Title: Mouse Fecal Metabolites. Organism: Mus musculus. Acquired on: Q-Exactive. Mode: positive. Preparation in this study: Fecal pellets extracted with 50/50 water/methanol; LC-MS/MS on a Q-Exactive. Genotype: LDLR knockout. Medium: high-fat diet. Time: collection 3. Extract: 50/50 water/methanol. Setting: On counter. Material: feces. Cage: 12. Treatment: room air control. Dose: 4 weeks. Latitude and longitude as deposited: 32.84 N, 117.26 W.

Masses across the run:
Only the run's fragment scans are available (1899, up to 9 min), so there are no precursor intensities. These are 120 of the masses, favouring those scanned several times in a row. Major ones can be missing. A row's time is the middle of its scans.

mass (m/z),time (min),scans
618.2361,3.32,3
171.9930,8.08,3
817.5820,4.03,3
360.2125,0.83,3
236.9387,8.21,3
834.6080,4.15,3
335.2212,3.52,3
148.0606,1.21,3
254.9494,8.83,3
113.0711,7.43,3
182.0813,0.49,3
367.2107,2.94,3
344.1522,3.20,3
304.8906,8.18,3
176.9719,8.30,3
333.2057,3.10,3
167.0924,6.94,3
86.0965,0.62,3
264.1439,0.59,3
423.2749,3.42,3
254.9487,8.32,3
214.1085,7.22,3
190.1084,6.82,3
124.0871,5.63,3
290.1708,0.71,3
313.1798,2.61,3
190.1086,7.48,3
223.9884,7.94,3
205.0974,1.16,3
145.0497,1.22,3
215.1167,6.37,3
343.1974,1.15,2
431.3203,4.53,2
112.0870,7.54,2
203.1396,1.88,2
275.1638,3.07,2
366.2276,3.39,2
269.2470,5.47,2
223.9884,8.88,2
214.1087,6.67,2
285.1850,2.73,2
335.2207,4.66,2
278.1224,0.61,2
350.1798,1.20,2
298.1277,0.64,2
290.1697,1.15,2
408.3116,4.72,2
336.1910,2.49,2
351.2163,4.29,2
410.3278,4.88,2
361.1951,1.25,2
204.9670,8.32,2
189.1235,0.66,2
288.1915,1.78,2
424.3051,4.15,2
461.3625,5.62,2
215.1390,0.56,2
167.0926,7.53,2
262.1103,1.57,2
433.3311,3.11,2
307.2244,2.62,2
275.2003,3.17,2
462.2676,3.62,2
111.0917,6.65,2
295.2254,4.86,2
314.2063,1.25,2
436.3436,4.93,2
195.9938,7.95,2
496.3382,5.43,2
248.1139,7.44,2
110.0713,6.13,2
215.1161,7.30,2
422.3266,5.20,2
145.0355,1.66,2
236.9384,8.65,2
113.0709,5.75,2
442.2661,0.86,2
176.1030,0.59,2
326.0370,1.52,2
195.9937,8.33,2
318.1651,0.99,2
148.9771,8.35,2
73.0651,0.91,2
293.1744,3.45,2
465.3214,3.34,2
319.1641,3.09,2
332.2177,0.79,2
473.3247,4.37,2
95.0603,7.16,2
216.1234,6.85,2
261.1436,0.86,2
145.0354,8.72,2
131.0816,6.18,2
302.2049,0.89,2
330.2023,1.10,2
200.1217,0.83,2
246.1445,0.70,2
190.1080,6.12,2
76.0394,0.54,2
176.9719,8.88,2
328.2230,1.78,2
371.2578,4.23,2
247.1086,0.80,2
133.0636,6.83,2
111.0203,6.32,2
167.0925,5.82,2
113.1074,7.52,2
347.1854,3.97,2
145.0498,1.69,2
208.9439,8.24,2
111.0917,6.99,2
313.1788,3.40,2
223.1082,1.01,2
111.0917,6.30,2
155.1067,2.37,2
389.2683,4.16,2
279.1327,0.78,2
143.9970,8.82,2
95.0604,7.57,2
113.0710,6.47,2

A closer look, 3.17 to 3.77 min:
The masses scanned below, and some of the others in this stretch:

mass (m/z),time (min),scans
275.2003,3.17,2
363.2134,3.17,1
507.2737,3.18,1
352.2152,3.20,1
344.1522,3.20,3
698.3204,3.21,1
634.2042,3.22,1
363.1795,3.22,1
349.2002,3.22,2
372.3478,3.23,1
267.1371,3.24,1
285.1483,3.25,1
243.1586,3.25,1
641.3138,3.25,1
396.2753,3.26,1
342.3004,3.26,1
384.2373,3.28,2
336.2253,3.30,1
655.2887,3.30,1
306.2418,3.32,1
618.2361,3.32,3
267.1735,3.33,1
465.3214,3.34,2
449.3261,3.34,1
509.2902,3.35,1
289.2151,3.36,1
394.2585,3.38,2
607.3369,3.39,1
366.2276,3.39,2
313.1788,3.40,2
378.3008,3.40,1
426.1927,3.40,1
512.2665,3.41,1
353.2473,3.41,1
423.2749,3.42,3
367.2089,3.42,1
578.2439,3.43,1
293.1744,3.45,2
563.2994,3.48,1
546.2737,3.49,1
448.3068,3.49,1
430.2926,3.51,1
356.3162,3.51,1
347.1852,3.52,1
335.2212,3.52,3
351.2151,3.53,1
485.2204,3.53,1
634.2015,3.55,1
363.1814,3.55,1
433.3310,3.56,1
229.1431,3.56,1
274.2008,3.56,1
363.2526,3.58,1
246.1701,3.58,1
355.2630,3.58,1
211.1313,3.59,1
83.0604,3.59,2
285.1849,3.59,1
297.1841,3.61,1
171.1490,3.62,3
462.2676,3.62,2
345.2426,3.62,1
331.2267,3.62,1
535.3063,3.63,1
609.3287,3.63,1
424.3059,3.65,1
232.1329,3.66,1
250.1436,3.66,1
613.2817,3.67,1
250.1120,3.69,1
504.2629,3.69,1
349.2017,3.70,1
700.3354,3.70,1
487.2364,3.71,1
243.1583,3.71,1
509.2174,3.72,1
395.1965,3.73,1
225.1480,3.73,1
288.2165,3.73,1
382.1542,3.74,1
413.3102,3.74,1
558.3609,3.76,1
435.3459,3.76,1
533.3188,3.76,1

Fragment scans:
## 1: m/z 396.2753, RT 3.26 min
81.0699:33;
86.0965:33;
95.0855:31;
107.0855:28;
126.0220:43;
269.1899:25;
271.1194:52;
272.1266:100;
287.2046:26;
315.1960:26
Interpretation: Ion formula probably C22H38NO5+. A better scan would help confirm this. Much of the strong signal is not assigned to this ion.

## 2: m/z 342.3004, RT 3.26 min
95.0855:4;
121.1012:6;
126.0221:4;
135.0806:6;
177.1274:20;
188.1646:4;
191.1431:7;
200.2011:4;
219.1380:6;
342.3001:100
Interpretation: Ion formula probably C20H40NO3+. (p = 0.73).
Fragment ions: 342.3001: C20H40NO3+ precursor; 200.2011: C12H26NO+; 188.1646: C10H22NO2+; 177.1274: C12H17O+; 135.0806: C9H11O+; 121.1012: C9H13+; 95.0855: C7H11+

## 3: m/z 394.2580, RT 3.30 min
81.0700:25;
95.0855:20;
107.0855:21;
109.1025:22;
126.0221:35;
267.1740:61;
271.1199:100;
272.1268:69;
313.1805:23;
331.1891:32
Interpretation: The ion is C22H36NO5+. A better scan would help confirm this. Much of the strong signal is not assigned to this ion.

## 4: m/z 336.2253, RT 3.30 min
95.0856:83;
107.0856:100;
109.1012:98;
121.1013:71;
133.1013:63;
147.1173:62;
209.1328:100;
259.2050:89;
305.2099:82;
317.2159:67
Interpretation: Ion C20H31O4+, likely [M+H]+ of C20H30O4; structure open. The selected precursor is its M+1 isotope peak. (p = 0.75)

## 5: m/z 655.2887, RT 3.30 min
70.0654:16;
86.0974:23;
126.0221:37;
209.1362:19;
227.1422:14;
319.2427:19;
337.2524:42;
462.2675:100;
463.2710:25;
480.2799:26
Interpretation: Ion C28H51N2O11S2+, likely [M+NH4]+ of C28H47NO11S2; structure open. (p = 0.74).
Fragment ions: 227.1422: C16H19O+; 209.1362: C13H21S+; 126.0221: C2H8NO3S+; 86.0974: C5H12N+; 70.0654: C4H8N+

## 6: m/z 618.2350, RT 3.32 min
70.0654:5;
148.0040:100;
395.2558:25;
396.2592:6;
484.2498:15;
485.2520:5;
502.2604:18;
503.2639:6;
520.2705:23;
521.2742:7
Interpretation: [M+Na]+ of C26H45NO10S2; a weak lead is 3-Sulfocholyltaurine, CC(CCC(=O)NCCS(=O)(=O)O)C1CCC2C3C(O)CC4CC(OS(=O)(=O)O)CCC4(C)C3CC(O)C12C or something close to it. (p = 0.52).
Ranked candidates for C26H45NO10S2 [M+Na]+: 3-Sulfocholyltaurine, CC(CCC(=O)NCCS(=O)(=O)O)C1CCC2C3C(O)CC4CC(OS(=O)(=O)O)CCC4(C)C3CC(O)C12C: 14%; CC(CCC(=O)NCCS(=O)(=O)O)C1CCC2C3C(OS(=O)(=O)O)CC4CC(O)CCC4(C)C3CC(O)C12C: 9%; CC(CCC(=O)NCCS(=O)(=O)O)C1CCC2C3C(OS(=O)(=O)O)C(O)C4CC(O)CCC4(C)C3CCC12C: 7%; other: 70%
Fragment ions: 520.2705: C26H43NNaO6S+ loss of H2O4S; 70.0654: C4H8N+

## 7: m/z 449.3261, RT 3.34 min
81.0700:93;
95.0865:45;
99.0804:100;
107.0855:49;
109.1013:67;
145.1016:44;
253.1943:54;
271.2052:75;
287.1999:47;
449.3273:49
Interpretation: By mass alone: 145.1016 C11H13+, 109.1013 C8H13+, 107.0855 C8H11+, 95.0865 C7H11+, 81.0700 C6H9+. No formula scored well. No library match.

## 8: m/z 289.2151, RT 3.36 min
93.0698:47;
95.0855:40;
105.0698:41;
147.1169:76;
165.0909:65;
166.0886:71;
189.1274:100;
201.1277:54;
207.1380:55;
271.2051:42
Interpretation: Neutral losses: H2O to 271.2051. By mass alone: 147.1169 C11H15+, 105.0698 C8H9+, 95.0855 C7H11+, 93.0698 C7H9+. No formula scored well. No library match.

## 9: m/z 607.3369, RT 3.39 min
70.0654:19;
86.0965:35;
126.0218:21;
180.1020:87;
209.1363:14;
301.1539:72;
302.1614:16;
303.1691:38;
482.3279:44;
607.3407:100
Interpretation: By mass alone: 86.0965 C5H12N+, 70.0654 C4H8N+. Often a marker: 86.0965 (leucine or isoleucine immonium), 70.0654 (proline immonium); isomers are possible. No formula scored well. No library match.

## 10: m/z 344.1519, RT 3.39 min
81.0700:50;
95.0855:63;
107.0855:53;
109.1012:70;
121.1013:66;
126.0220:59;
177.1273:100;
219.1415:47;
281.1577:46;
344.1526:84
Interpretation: Ion formula probably C16H26NO5S+. (p = 0.57).
Fragment ions: 344.1526: C16H26NO5S+ precursor; 219.1415: C11H23O2S+; 177.1273: C12H17O+; 126.0220: C2H8NO3S+; 121.1013: C9H13+; 109.1012: C8H13+; 107.0855: C8H11+; 95.0855: C7H11+; 81.0700: C6H9+

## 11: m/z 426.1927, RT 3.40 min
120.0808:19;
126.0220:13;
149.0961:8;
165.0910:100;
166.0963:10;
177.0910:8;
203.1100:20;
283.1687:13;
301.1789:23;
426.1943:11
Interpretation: Ion C21H32NO6S+, likely [M+H]+ of C21H31NO6S; structure open. (p = 0.83).
Fragment ions: 426.1943: C21H32NO6S+ precursor; 301.1789: C19H25O3+; 283.1687: C19H23O2+; 203.1100: C10H19O2S+; 177.0910: C11H13O2+; 165.0910: C10H13O2+; 149.0961: C10H13O+; 126.0220: C2H8NO3S+; 120.0808: C8H10N+

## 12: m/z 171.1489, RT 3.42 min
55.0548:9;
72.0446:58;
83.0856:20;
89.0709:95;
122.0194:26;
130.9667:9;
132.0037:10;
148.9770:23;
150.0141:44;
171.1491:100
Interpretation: Tentatively 3-Cyclohexyl-1,1-dimethylurea, CN(C)C(=O)NC1CCCCC1 (C9H18N2O, [M+H]+). (p = 0.62).
Ranked candidates for C9H18N2O [M+H]+: 3-Cyclohexyl-1,1-dimethylurea, CN(C)C(=O)NC1CCCCC1: 62%; other: 38%
Fragment ions: 171.1491: C9H19N2O+ precursor; 89.0709: C3H9N2O+ loss of C6H10; 83.0856: C6H11+ loss of C3H8N2O; 72.0446: C3H6NO+ loss of C6H13N; 55.0548: C4H7+

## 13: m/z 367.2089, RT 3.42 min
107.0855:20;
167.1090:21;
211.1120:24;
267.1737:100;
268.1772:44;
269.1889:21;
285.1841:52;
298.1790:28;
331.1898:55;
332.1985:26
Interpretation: Ion formula probably C20H31O6+. A better scan would help confirm this. (p = 0.77).
Fragment ions: 332.1985: C20H28O4+•; 331.1898: C20H27O4+ loss of 2 H2O; 298.1790: C16H26O5+•; 285.1841: C19H25O2+; 269.1889: C19H25O+; 267.1737: C19H23O+; 107.0855: C8H11+

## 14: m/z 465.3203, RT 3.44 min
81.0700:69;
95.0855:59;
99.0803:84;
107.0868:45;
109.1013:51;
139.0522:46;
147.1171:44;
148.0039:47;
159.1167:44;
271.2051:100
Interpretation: By mass alone: 159.1167 C12H15+, 147.1171 C11H15+, 109.1013 C8H13+, 95.0855 C7H11+, 81.0700 C6H9+. No formula scored well. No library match.

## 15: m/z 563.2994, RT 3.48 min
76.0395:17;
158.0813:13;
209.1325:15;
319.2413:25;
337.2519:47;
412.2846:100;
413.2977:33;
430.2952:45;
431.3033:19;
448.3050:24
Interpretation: [M+NH4]+ of C26H43NO9S; a weak lead is CC(CCC(=O)NCC(=O)O)C1CCC2C3C(O)CC4CC(OS(=O)(=O)O)CCC4(C)C3CC(O)C12C or something close to it. (p = 0.52).
Ranked candidates for C26H43NO9S [M+NH4]+: CC(CCC(=O)NCC(=O)O)C1CCC2C3C(O)CC4CC(OS(=O)(=O)O)CCC4(C)C3CC(O)C12C: 27%; CC(CCC(=O)NCC(=O)O)C1CCC2C3C(OS(=O)(=O)O)CC4CC(O)CCC4(C)C3CC(O)C12C: 8%; other: 65%
Fragment ions: 431.3033: C23H43O7+; 412.2846: C23H40O6+•; 158.0813: C7H12NO3+; 76.0395: C2H6NO2+

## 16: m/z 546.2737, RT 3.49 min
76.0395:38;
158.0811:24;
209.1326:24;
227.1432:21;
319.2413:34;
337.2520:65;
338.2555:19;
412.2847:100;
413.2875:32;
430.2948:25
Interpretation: Appears at about the same time as scan 15, and together they fit one molecule, C26H43NO9S, as [M+NH4]+ there and [M+H]+ here. [M+H]+ of C26H43NO9S; a weak lead is CC(CCC(=O)NCC(=O)O)C1CCC2C3C(O)CC4CC(OS(=O)(=O)O)CCC4(C)C3CC(O)C12C or something close to it. (p = 0.52). Class: Steroids and steroid derivatives.
Ranked candidates for C26H43NO9S [M+H]+: CC(CCC(=O)NCC(=O)O)C1CCC2C3C(O)CC4CC(OS(=O)(=O)O)CCC4(C)C3CC(O)C12C: 20%; CC(CCC(=O)NCC(=O)O)C1CCC2C3C(OS(=O)(=O)O)CC4CC(O)CCC4(C)C3CC(O)C12C: 6%; other: 74%
Fragment ions: 412.2847: C23H40O6+•; 337.2520: C24H33O+; 319.2413: C24H31+; 227.1432: C16H19O+; 209.1326: C16H17+; 158.0811: C7H12NO3+; 76.0395: C2H6NO2+

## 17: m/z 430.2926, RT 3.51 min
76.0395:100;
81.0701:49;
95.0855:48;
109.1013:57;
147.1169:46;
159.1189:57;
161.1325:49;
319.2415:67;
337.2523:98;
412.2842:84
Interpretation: The ion is C26H40NO4+. (p = 0.94). Class: Steroids and steroid derivatives. A better scan would help confirm this.
Fragment ions: 412.2842: C26H38NO3+ loss of H2O; 337.2523: C24H33O+ loss of C2H7NO3; 319.2415: C24H31+; 161.1325: C12H17+; 147.1169: C11H15+; 109.1013: C8H13+; 95.0855: C7H11+; 81.0701: C6H9+; 76.0395: C2H6NO2+

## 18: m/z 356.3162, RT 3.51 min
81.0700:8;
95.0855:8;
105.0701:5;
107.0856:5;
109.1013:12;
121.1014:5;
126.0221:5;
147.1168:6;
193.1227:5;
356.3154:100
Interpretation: Ion formula probably C21H42NO3+. (p = 0.61).
Fragment ions: 356.3154: C21H42NO3+ precursor; 193.1227: C12H17O2+; 147.1168: C11H15+; 121.1014: C9H13+; 109.1013: C8H13+; 107.0856: C8H11+; 105.0701: C8H9+; 95.0855: C7H11+; 81.0700: C6H9+

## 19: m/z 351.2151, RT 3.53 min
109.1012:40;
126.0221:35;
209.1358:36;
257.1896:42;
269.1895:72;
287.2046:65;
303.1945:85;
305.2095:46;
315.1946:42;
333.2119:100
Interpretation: Neutral losses: 2 H2O to 315.1946, CH2O2 to 305.2095. By mass alone: 109.1012 C8H13+. No formula scored well. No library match.

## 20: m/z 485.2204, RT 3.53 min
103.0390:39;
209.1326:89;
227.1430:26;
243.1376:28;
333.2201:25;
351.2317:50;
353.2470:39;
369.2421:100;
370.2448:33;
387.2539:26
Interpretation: Ion C24H37O8S+, likely [M+H]+ of C24H36O8S; structure open. (p = 0.86).
Fragment ions: 387.2539: C24H35O4+ loss of H2O4S; 243.1376: C16H19O2+; 227.1430: C16H19O+; 209.1326: C16H17+; 103.0390: C4H7O3+

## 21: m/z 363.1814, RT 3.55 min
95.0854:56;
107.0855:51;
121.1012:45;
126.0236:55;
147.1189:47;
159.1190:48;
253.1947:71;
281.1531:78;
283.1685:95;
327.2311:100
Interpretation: Ion C20H27O6+, likely [M+H]+ of C20H26O6; structure open. A better scan would help confirm this. (p = 0.75).
Fragment ions: 283.1685: C19H23O2+ loss of CH4O4; 281.1531: C19H21O2+; 121.1012: C9H13+; 107.0855: C8H11+; 95.0854: C7H11+

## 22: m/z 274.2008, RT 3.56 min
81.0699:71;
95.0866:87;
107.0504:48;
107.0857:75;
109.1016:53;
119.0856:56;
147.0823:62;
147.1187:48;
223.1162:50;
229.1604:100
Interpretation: Ion formula probably C14H28NO4+. A better scan would help confirm this.

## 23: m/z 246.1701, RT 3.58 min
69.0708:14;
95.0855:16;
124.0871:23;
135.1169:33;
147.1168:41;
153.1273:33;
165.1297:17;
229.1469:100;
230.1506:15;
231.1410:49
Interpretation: Ion formula probably C12H24NO4+.

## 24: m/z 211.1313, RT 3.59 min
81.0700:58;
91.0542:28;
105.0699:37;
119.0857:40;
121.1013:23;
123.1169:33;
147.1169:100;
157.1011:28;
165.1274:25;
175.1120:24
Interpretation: A weak lead: FA 12:2;O2, C12H20O4, [M+H-H2O]+. (p = 0.51).
Fragment ions: 175.1120: C12H15O+ loss of 2 H2O; 165.1274: C11H17O+ loss of CH2O2; 157.1011: C12H13+ loss of 3 H2O; 147.1169: C11H15+ loss of CH2O2 + H2O; 123.1169: C9H15+ loss of C3H4O3; 121.1013: C9H13+ loss of C3H6O3; 119.0857: C9H11+ loss of C3H8O3; 105.0699: C8H9+; 91.0542: C7H7+; 81.0700: C6H9+

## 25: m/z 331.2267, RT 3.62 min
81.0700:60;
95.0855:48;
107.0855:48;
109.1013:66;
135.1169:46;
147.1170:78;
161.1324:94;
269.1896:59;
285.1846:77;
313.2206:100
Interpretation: Neutral losses: C2H6O to 285.1846. By mass alone: 161.1324 C12H17+, 147.1170 C11H15+, 135.1169 C10H15+, 109.1013 C8H13+, 107.0855 C8H11+, 95.0855 C7H11+, 81.0700 C6H9+. No formula scored well. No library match.

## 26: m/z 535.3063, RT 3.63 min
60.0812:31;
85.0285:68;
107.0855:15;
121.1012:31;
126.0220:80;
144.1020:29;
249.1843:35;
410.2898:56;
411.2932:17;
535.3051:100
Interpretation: Ion C25H47N2O8S+, likely [M+H]+ of C25H46N2O8S; structure open. (p = 0.83).
Ranked candidates for C25H46N2O8S [M+H]+: C[N+](C)(C)CC(CC(=O)[O-])OC(=O)CCCCCCCC=CCCCCCC(=O)NCCS(=O)(=O)O (in silico): 18%; other: 82%
Fragment ions: 535.3051: C25H47N2O8S+ precursor; 410.2898: C23H40NO5+; 249.1843: C16H25O2+; 144.1020: C7H14NO2+; 126.0220: C2H8NO3S+; 121.1012: C9H13+; 107.0855: C8H11+; 85.0285: C4H5O2+; 60.0812: C3H10N+

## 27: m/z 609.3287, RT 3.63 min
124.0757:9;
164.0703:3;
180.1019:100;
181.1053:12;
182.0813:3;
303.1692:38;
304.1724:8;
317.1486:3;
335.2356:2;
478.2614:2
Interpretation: Ion formula probably C33H45N4O7+. (p = 0.87).
Fragment ions: 303.1692: C17H23N2O3+; 180.1019: C10H14NO2+; 124.0757: C7H10NO+

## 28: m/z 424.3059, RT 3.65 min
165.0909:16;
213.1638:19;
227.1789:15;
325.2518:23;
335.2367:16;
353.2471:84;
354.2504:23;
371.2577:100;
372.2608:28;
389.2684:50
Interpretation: Likely 3-alpha-7-beta-12-keto, CC(CCC(=O)O)C1CCC2C3C(O)CC4CC(O)CCC4(C)C3CC(=O)C12C or a close isomer (C24H38O5, [M+NH4]+). (p = 0.85). Class: Steroids and steroid derivatives.
Ranked candidates for C24H38O5 [M+NH4]+: 3-alpha-7-beta-12-keto, CC(CCC(=O)O)C1CCC2C3C(O)CC4CC(O)CCC4(C)C3CC(=O)C12C: 47%; CC(CCC(=O)O)C1CCC2C3C(=O)C(O)C4CC(O)CCC4(C)C3CCC12C: 5%; 3alpha,12beta-Dihydroxy-11-oxo-5beta-cholan-24-oic Acid, CC(CCC(=O)O)C1CCC2C3CCC4CC(O)CCC4(C)C3C(=O)C(O)C12C: 4%; CC(CCC(=O)O)C1CCC2C3OC(=O)CC4CC(O)CCC4(C)C3CCC12C: 3%; CC(CCC(=O)O)C1CC(=O)C2C3CCC4CC(O)CCC4(C)C3CC(O)C12C: 3%; other: 38%
Fragment ions: 389.2684: C24H37O4+ loss of H2O + NH3; 371.2577: C24H35O3+ loss of 2 H2O + NH3; 353.2471: C24H33O2+; 335.2367: C24H31O+; 325.2518: C23H33O+; 227.1789: C17H23+; 213.1638: C16H21+; 165.0909: C10H13O2+

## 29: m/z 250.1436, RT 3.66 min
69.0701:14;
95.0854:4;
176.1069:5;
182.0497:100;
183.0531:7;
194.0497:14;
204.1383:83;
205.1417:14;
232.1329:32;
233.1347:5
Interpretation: The ion is C14H20NO3+. (p = 1.00).
Fragment ions: 232.1329: C14H18NO2+ loss of H2O; 204.1383: C13H18NO+ loss of CH2O2; 176.1069: C11H14NO+ loss of C3H6O2; 69.0701: C5H9+

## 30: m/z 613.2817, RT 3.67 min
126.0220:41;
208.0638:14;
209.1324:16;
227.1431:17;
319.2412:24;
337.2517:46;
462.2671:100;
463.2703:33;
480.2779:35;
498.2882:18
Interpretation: [M+NH4]+ of C26H45NO10S2; a weak lead is 3-Sulfocholyltaurine, CC(CCC(=O)NCCS(=O)(=O)O)C1CCC2C3C(O)CC4CC(OS(=O)(=O)O)CCC4(C)C3CC(O)C12C or something close to it. (p = 0.52). Class: Steroids and steroid derivatives.
Ranked candidates for C26H45NO10S2 [M+NH4]+: 3-Sulfocholyltaurine, CC(CCC(=O)NCCS(=O)(=O)O)C1CCC2C3C(O)CC4CC(OS(=O)(=O)O)CCC4(C)C3CC(O)C12C: 28%; CC(CCC(=O)NCCS(=O)(=O)O)C1CCC2C3C(OS(=O)(=O)O)CC4CC(O)CCC4(C)C3CC(O)C12C: 14%; CC(CCC(=O)NCCS(=O)(=O)O)C1CCC2C3C(O)CC4CC(O)CCC4(C)C3CC(OS(=O)(=O)O)C12C (in silico): 3%; other: 55%
Fragment ions: 480.2779: C22H42NO10+; 462.2671: C22H40NO9+; 227.1431: C16H19O+; 208.0638: C7H14NO4S+; 126.0220: C2H8NO3S+

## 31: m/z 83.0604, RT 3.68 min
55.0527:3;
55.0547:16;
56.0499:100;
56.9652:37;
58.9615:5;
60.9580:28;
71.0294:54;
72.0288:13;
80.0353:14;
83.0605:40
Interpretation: The ion is C4H7N2+. A better scan would help confirm this.

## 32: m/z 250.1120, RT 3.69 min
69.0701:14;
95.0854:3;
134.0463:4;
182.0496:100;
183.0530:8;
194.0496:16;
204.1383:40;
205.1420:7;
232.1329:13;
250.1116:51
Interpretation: Tentatively N-(3-methylbut-2-enyl)-2-methylsulfanyl-7H-purin-6-amine, CSc1nc(NCC=C(C)C)c2[nH]cnc2n1 (C11H15N5S, [M+H]+). (p = 0.68).
Ranked candidates for C11H15N5S [M+H]+: N-(3-methylbut-2-enyl)-2-methylsulfanyl-7H-purin-6-amine, CSc1nc(NCC=C(C)C)c2[nH]cnc2n1: 68%; other: 32%
Fragment ions: 250.1116: C11H16N5S+ precursor; 204.1383: C11H16N4+•; 194.0496: C7H8N5S+ loss of C4H8; 182.0496: C6H8N5S+ loss of C5H8; 69.0701: C5H9+

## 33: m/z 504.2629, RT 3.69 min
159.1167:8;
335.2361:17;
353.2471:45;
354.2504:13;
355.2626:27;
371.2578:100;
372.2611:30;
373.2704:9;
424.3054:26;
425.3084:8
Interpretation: The ion is C24H42NO8S+. A better scan would help confirm this.

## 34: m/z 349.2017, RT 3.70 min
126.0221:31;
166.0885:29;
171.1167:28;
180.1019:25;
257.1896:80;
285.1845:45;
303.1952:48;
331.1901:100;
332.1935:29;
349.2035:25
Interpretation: Ion C20H29O5+, likely [M+H]+ of C20H28O5; structure open. (p = 0.80).
Fragment ions: 349.2035: C20H29O5+ precursor; 331.1901: C20H27O4+ loss of H2O; 303.1952: C19H27O3+ loss of CH2O2; 285.1845: C19H25O2+ loss of CH2O2 + H2O; 257.1896: C18H25O+ loss of C2H4O4; 171.1167: C13H15+

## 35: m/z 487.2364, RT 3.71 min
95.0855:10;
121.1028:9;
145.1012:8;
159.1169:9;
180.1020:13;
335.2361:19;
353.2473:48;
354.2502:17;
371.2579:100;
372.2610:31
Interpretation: The ion is C24H39O8S+. A better scan would help confirm this. Much of the strong signal is not assigned to this ion.

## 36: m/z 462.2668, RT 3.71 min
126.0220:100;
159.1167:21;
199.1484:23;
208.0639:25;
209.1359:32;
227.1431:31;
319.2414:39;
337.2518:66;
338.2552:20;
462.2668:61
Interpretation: Ion formula probably C26H40NO4S+. (p = 0.64).
Fragment ions: 462.2668: C26H40NO4S+ precursor; 337.2518: C24H33O+; 319.2414: C24H31+; 227.1431: C16H19O+; 209.1359: C13H21S+; 208.0639: C7H14NO4S+; 199.1484: C15H19+; 159.1167: C12H15+; 126.0220: C2H8NO3S+

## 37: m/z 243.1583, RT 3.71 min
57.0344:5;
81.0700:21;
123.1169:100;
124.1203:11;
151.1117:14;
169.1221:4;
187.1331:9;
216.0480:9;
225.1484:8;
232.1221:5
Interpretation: Ion C13H23O4+, likely [M+H]+ of C13H22O4; structure open. (p = 0.86).
Fragment ions: 225.1484: C13H21O3+ loss of H2O; 187.1331: C10H19O3+ loss of C3H4O; 169.1221: C10H17O2+ loss of C3H6O2; 151.1117: C10H15O+ loss of C3H8O3; 123.1169: C9H15+; 81.0700: C6H9+; 57.0344: C3H5O+

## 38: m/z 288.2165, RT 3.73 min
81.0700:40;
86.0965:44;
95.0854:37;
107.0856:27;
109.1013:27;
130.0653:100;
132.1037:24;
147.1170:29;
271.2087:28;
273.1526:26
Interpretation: Ion formula probably C15H30NO4+.

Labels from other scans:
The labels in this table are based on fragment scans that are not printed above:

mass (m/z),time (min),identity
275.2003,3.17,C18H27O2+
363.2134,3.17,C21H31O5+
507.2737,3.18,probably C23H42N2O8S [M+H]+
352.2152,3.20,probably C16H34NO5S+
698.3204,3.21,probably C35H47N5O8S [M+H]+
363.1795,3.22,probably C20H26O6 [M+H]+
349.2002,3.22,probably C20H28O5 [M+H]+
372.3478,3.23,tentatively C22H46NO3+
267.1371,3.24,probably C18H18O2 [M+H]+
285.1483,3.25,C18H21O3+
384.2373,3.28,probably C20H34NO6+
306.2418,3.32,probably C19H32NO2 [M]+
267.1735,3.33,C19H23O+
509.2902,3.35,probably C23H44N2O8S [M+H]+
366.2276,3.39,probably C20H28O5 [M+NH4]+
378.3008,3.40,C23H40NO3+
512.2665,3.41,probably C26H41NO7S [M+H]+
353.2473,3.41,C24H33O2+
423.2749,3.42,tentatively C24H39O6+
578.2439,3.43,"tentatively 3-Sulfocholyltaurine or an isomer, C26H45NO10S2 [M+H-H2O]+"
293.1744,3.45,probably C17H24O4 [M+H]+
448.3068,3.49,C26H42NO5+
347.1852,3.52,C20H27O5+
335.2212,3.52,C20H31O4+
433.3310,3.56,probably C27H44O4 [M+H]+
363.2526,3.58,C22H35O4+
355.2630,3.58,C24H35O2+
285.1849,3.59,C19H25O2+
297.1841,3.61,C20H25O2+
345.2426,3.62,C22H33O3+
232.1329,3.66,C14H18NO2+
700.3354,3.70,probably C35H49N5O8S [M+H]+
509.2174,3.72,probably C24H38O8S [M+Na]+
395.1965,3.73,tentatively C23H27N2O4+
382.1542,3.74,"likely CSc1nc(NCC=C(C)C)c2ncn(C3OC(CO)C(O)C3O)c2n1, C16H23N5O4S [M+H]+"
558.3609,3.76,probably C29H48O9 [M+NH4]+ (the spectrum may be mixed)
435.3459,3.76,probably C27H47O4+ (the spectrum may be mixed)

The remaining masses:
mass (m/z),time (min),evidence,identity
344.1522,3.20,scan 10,tentatively C16H26NO5S+
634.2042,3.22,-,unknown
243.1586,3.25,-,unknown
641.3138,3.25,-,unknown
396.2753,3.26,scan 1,tentatively C22H38NO5+ (the spectrum may be mixed)
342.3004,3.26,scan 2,tentatively C20H40NO3+
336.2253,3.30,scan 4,perhaps an isotope peak of C20H31O4+
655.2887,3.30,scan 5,probably C28H47NO11S2 [M+NH4]+
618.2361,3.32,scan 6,"tentatively 3-Sulfocholyltaurine or an isomer, C26H45NO10S2 [M+Na]+"
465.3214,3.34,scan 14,unknown
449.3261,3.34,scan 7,unknown
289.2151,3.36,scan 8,unknown
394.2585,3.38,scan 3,probably C22H36NO5+ (the spectrum may be mixed)
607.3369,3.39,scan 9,unknown
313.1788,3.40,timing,probably [M+H-2H2O]+ of the molecule that gives 366.2276 (C20H28O5)
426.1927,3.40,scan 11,probably C21H31NO6S [M+H]+
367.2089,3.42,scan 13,tentatively C20H31O6+
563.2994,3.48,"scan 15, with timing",probably [M+NH4]+ of the molecule that gives 546.2737 (C26H43NO9S)
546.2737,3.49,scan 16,"tentatively CC(CCC(=O)NCC(=O)O)C1CCC2C3C(O)CC4CC(OS(=O)(=O)O)CCC4(C)C3CC(O)C12C or an isomer, C26H43NO9S [M+H]+"
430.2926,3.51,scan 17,probably C26H40NO4+
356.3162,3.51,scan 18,tentatively C21H42NO3+
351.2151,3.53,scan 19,unknown
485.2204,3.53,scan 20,probably C24H36O8S [M+H]+
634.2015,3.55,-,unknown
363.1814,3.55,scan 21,probably C20H26O6 [M+H]+
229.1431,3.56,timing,probably [M+H]+ of the molecule that gives 211.1313 (tentatively FA 12:2;O2)
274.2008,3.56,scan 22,tentatively C14H28NO4+
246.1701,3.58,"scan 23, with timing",probably [M+NH4]+ of the molecule that gives 211.1313 (tentatively FA 12:2;O2)
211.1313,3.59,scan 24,"tentatively FA 12:2;O2, C12H20O4 [M+H-H2O]+"
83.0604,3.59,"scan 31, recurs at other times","probably C4H7N2+ (perhaps background, or a peak's tail)"
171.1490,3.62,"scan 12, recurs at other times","tentatively 3-Cyclohexyl-1,1-dimethylurea, C9H18N2O [M+H]+ (perhaps background, or a peak's tail)"
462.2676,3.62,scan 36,tentatively C26H40NO4S+
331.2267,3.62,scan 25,unknown
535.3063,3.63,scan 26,probably C25H46N2O8S [M+H]+
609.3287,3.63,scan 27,tentatively C33H45N4O7+
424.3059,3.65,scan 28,"likely 3-alpha-7-beta-12-keto or an isomer, C24H38O5 [M+NH4]+"
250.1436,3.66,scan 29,C14H20NO3+
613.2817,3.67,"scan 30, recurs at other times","tentatively 3-Sulfocholyltaurine or an isomer, C26H45NO10S2 [M+NH4]+ (perhaps background, or a peak's tail)"
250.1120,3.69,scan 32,"tentatively N-(3-methylbut-2-enyl)-2-methylsulfanyl-7H-purin-6-amine, C11H15N5S [M+H]+"
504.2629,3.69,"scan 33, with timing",probably [M+NH4]+ of the molecule that gives 509.2174 (C24H38O8S)
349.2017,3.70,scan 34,probably C20H28O5 [M+H]+
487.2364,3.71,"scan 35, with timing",probably [M+H]+ of the molecule that gives 509.2174 (C24H38O8S)
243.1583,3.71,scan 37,probably C13H22O4 [M+H]+
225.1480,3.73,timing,probably [M+H-H2O]+ of the molecule that gives 243.1583 (C13H22O4)
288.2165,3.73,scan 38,tentatively C15H30NO4+
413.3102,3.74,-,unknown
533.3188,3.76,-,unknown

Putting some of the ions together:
- At 3.39 min, 2 masses probably come from one molecule, C20H28O5: 366.2276 [M+NH4]+ and 313.1788 [M+H-2H2O]+.
- At 3.49 min, 2 masses probably come from one molecule, tentatively CC(CCC(=O)NCC(=O)O)C1CCC2C3C(O)CC4CC(OS(=O)(=O)O)CCC4(C)C3CC(O)C12C or an isomer (C26H43NO9S): 546.2737 [M+H]+ and 563.2994 [M+NH4]+.
- At 3.59 min, 3 masses probably come from one molecule, tentatively FA 12:2;O2 (C12H20O4): 211.1313 [M+H-H2O]+, 229.1431 [M+H]+ and 246.1701 [M+NH4]+.
- At 3.71 min, 2 masses probably come from one molecule, C13H22O4: 243.1583 [M+H]+ and 225.1480 [M+H-H2O]+.
- At 3.72 min, 3 masses probably come from one molecule, C24H38O8S: 509.2174 [M+Na]+, 487.2364 [M+H]+ and 504.2629 [M+NH4]+.